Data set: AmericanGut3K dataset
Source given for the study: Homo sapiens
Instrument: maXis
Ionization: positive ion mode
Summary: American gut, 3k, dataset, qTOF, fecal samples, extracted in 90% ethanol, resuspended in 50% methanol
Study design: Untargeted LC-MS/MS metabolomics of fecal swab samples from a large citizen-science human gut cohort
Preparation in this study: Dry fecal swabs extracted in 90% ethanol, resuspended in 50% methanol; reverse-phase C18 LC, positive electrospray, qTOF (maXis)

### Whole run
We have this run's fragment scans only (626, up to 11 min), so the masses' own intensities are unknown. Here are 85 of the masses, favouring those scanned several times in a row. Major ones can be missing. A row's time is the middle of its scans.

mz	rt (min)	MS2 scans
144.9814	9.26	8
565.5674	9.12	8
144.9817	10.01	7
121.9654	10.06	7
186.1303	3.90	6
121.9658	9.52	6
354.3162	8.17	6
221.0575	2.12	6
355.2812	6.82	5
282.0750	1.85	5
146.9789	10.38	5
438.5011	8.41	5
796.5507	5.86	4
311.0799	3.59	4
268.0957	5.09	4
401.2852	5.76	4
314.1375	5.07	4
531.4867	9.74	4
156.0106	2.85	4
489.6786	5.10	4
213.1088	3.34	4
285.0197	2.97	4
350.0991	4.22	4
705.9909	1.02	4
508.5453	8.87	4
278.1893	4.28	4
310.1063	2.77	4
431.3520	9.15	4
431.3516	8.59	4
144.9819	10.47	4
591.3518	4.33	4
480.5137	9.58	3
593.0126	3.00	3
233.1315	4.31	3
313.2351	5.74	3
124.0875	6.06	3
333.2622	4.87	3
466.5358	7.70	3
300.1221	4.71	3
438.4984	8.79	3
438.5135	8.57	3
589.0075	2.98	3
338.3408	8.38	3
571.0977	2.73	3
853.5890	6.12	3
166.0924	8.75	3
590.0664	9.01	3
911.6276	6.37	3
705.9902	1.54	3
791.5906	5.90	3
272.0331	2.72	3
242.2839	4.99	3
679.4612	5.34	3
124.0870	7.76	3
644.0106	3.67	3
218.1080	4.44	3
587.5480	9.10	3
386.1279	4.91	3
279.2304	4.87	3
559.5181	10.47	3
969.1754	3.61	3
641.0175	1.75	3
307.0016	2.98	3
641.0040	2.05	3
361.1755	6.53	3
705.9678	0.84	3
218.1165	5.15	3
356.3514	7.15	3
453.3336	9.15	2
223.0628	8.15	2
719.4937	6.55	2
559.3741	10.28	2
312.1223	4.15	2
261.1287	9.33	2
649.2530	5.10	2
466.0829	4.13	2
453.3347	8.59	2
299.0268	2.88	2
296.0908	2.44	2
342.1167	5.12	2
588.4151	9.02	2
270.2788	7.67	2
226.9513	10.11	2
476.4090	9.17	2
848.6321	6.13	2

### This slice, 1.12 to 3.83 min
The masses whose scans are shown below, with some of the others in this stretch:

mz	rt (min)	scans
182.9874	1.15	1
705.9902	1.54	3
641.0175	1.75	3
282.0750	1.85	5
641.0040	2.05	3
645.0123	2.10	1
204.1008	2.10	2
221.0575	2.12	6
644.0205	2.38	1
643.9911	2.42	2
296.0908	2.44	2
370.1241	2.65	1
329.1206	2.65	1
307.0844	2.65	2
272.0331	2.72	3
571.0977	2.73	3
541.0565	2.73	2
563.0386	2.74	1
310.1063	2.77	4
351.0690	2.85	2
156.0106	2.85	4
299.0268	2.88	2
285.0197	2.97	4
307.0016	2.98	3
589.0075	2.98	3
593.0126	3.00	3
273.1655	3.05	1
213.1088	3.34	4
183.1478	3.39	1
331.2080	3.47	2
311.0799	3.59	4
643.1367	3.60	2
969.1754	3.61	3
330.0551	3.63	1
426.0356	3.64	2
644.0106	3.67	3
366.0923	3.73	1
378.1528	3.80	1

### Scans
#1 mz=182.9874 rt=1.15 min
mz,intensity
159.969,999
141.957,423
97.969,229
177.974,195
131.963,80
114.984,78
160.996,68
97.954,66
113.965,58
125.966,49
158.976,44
Likely inorganic or metal-containing ion.

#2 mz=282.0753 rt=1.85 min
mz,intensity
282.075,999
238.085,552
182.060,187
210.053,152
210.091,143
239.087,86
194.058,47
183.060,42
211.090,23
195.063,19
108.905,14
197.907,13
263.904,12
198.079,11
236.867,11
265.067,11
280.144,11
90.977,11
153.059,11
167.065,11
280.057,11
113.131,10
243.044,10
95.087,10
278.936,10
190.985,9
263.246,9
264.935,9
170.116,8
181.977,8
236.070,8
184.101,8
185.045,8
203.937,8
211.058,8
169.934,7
Best ion formula, uncertain: C16H12NO4+.
Annotated peaks: 182.060 C12H8NO+; 210.053 C13H8NO2+; 210.091 C14H12NO+; 238.085 C15H12NO2+; 282.075 C16H12NO4+ precursor

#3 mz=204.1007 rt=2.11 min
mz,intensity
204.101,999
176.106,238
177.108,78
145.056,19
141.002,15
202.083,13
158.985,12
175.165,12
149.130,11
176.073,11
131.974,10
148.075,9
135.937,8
Best ion formula, uncertain: C12H14NO2+. A better scan would help confirm this.
Annotated peaks: 176.106 C11H14NO+; 204.101 C12H14NO2+ precursor

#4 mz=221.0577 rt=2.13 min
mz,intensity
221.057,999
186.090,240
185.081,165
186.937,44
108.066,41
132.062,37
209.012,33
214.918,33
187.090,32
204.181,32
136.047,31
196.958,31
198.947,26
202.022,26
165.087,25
C10H10ClN4+; most likely C10H9ClN4 as [M+H]+. No structure assigned. A better scan would help confirm this.
Annotated peaks: 185.081 C10H9N4+; 186.090 C10H10N4+•; 221.057 C10H10ClN4+ precursor

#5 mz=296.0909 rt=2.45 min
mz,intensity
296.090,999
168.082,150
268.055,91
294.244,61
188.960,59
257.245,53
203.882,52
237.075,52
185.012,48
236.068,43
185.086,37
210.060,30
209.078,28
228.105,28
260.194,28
Best ion formula, uncertain: C17H14NO4+. A better scan would help confirm this.

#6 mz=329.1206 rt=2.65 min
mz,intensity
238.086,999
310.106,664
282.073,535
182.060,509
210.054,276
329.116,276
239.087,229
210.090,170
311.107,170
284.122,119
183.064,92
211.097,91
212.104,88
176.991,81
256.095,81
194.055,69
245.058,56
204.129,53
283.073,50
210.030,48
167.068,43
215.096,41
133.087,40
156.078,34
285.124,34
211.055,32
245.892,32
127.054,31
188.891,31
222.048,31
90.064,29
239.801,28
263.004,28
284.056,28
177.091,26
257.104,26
C18H18NO5+; most likely C18H17NO5 as [M+H]+. No structure assigned. What was isolated is the M+1 isotope of that ion.

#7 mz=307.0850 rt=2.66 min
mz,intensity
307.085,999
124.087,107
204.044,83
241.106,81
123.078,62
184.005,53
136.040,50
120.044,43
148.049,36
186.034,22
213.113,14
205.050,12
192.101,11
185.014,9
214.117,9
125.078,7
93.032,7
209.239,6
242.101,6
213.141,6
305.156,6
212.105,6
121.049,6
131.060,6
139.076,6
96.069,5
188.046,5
Likely Cc1cc(C)nc(NS(=O)(=O)c2ccc(NC=O)cc2)n1 (C13H14N4O3S, [M+H]+). Class: Benzene and substituted derivatives.
Annotated peaks: 93.032 C6H5O+; 120.044 C7H6NO+; 123.078 C6H9N3+•; 124.087 C6H10N3+; 131.060 C8H7N2+; 136.040 C7H6NO2+; 139.076 C8H11O2+; 148.049 C7H6N3O+; 184.005 C7H6NO3S+; 186.034 C6H8N3O2S+; 188.046 C9H6N3O2+; 192.101 C11H14NO2+; 204.044 C6H10N3O3S+; 213.113 C12H13N4+; 307.085 C13H15N4O3S+ precursor
Candidates for C13H14N4O3S [M+H]+, with the chance of each: Cc1cc(C)nc(NS(=O)(=O)c2ccc(NC=O)cc2)n1: 0.71; other: 0.29

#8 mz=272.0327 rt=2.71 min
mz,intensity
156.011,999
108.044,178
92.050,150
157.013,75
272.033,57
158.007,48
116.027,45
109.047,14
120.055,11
Candidate ion formulas, none certain: C9H10N3O5S+ 0.20. Fragments with one fitting formula: 92.050 C6H6N+.

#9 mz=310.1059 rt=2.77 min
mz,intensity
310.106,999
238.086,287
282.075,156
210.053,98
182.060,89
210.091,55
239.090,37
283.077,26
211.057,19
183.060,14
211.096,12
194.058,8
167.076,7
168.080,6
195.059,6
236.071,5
Best ion formula, uncertain: C18H16NO4+.
Annotated peaks: 182.060 C12H8NO+; 210.053 C13H8NO2+; 210.091 C14H12NO+; 238.086 C15H12NO2+; 282.075 C16H12NO4+; 310.106 C18H16NO4+ precursor

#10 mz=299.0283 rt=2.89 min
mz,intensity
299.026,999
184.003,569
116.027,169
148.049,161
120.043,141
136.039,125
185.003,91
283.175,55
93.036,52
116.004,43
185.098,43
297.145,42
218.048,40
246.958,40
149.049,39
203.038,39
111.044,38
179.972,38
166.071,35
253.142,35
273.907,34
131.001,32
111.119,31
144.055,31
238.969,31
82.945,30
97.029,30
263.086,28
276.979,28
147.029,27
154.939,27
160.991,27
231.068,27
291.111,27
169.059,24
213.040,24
C10H11N4O3S2+; most likely C10H10N4O3S2 as [M+H]+. No structure assigned. A better scan would help confirm this.
Annotated peaks: 97.029 C5H5O2+; 111.044 C6H7O2+; 116.027 C3H6N3S+; 120.043 C5H4N4+•; 136.039 C7H6NO2+; 144.055 C8H6N3+; 148.049 C7H6N3O+; 203.038 C9H7N4S+; 299.026 C10H11N4O3S2+ precursor
Candidates for C10H10N4O3S2 [M+H]+, with the chance of each: Cc1nnc(NS(=O)(=O)c2ccc(NC=O)cc2)s1 (in silico): 0.14; other: 0.86

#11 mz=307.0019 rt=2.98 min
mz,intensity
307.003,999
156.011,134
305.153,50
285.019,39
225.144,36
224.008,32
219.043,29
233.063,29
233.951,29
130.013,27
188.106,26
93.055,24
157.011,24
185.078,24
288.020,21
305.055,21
Tentatively Sulfachloropyridazine, Nc1ccc(S(=O)(=O)Nc2ccc(Cl)nn2)cc1 (C10H9ClN4O2S, [M+Na]+). Class: Benzene and substituted derivatives. Another ion of the same compound would help confirm this.
Annotated peaks: 130.013 C5H3N2NaO+•; 156.011 C6H6NO2S+; 219.043 C10H8ClN4+; 307.003 C10H9ClN4NaO2S+ precursor

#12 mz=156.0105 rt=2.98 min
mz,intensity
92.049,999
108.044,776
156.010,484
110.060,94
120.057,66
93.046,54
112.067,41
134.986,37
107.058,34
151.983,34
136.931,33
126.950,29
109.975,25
Likely Sulfanilic acid, Nc1ccc(S(=O)(=O)O)cc1 (C6H7NO3S, [M+H-H2O]+).
Annotated peaks: 92.049 C6H6N+; 108.044 C6H6NO+; 156.010 C6H6NO2S+ precursor
Candidates for C6H7NO3S [M+H-H2O]+, with the chance of each: Sulfanilic acid, Nc1ccc(S(=O)(=O)O)cc1: 0.86; other: 0.14

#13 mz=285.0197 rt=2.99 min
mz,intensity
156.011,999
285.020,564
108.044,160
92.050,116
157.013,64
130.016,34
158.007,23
Comes out with scan 11, and the two masses fit one molecule, C10H9ClN4O2S, as [M+Na]+ there and [M+H]+ here. Best structure, with high confidence: Sulfachloropyridazine, Nc1ccc(S(=O)(=O)Nc2ccc(Cl)nn2)cc1 (C10H9ClN4O2S, [M+H]+). Class: Benzene and substituted derivatives.
Annotated peaks: 92.050 C6H6N+; 108.044 C6H6NO+; 156.011 C6H6NO2S+; 285.020 C10H10ClN4O2S+ precursor
Candidates for C10H9ClN4O2S [M+H]+, with the chance of each: Sulfachloropyridazine, Nc1ccc(S(=O)(=O)Nc2ccc(Cl)nn2)cc1: 0.91; Sulfaclozine, Nc1ccc(S(=O)(=O)Nc2cncc(Cl)n2)cc1: 0.04; other: 0.05

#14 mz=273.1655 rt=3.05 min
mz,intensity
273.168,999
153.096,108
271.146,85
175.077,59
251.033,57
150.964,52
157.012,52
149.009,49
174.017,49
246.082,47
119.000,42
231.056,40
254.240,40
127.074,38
Best ion formula, uncertain: C12H26NaO5+. A better scan would help confirm this.

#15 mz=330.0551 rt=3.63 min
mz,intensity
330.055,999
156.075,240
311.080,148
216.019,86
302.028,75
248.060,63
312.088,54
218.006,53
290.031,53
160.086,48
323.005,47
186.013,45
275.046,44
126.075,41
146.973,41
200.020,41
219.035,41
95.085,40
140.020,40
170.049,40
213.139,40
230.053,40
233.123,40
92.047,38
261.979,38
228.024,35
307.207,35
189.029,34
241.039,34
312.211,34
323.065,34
Fragments with one fitting formula: 160.086 C9H10N3+, 95.085 C7H11+.

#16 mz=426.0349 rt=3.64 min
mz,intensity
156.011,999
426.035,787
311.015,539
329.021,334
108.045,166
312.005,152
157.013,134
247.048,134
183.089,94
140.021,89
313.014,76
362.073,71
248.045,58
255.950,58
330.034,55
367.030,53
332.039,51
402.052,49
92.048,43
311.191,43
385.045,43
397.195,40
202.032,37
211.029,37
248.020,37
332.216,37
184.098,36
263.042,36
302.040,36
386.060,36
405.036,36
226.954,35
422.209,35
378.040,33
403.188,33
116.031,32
Best ion formula, uncertain: C15H16N5O4S3+. A better scan would help confirm this.
Annotated peaks: 156.011 C6H6NO2S+; 248.045 C6H10N5O4S+; 255.950 C4H6N3O4S3+; 311.015 C12H11N2O4S2+; 313.014 C12H13N2O2S3+; 329.021 C13H15NO3S3+•; 330.034 C10H12N5O4S2+; 362.073 C15H16N5O2S2+; 426.035 C15H16N5O4S3+ precursor
Candidates for C15H15N5O4S3 [M+H]+, with the chance of each: Cc1nnc(NS(=O)(=O)c2ccc(NS(=O)(=O)c3ccc(N)cc3)cc2)s1 (in silico): 0.12; other: 0.88

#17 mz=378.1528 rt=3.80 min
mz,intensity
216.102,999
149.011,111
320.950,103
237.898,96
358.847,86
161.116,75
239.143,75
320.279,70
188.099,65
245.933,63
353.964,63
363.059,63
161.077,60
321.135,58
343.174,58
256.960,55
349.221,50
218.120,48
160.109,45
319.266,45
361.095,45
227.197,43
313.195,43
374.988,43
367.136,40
C19H24NO7+; most likely C19H23NO7 as [M+H]+. No structure assigned. A better scan would help confirm this.
Annotated peaks: 161.116 C8H17O3+; 216.102 C13H14NO2+; 239.143 C17H19O+

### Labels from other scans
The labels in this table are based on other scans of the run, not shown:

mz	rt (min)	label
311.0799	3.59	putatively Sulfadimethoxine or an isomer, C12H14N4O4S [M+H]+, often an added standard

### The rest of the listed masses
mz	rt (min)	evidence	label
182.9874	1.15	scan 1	probably an inorganic or metal-containing ion
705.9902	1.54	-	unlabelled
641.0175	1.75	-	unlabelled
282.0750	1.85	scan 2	tentatively C16H12NO4+
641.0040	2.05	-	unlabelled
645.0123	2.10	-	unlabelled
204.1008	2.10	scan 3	tentatively C12H14NO2+
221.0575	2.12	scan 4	probably C10H9ClN4 [M+H]+
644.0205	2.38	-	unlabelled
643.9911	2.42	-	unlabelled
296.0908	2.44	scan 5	tentatively C17H14NO4+
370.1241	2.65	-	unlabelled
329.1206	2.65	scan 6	perhaps an isotope peak of C18H18NO5+
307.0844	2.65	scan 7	likely Cc1cc(C)nc(NS(=O)(=O)c2ccc(NC=O)cc2)n1, C13H14N4O3S [M+H]+
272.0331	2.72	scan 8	unlabelled
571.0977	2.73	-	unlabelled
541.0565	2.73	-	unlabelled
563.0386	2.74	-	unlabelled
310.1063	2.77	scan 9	tentatively C18H16NO4+
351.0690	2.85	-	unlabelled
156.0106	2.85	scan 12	likely Sulfanilic acid, C6H7NO3S [M+H-H2O]+, usually a lab contaminant
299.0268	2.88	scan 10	probably C10H10N4O3S2 [M+H]+
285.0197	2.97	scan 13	Sulfachloropyridazine, C10H9ClN4O2S [M+H]+, often an added standard
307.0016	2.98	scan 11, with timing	probably [M+Na]+ of the molecule that gives 285.0197 (Sulfachloropyridazine), often an added standard
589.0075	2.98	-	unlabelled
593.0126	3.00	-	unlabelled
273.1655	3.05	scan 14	tentatively C12H26NaO5+
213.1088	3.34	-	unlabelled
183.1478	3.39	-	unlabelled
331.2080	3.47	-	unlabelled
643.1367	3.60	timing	probably [2M+Na]+ of the molecule that gives 311.0799 (putatively Sulfadimethoxine or an isomer), often an added standard
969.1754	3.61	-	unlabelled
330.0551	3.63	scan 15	unlabelled
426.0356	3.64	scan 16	tentatively C15H16N5O4S3+
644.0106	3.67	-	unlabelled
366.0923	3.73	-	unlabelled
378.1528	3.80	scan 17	probably C19H23NO7 [M+H]+

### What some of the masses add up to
- At 2.97 min, 2 masses probably come from one molecule, Sulfachloropyridazine (C10H9ClN4O2S), often an added standard: 285.0197 [M+H]+ and 307.0016 [M+Na]+.
- At 3.59 min, 2 masses probably come from one molecule, putatively Sulfadimethoxine or an isomer (C12H14N4O4S), often an added standard: 311.0799 [M+H]+ and 643.1367 [2M+Na]+.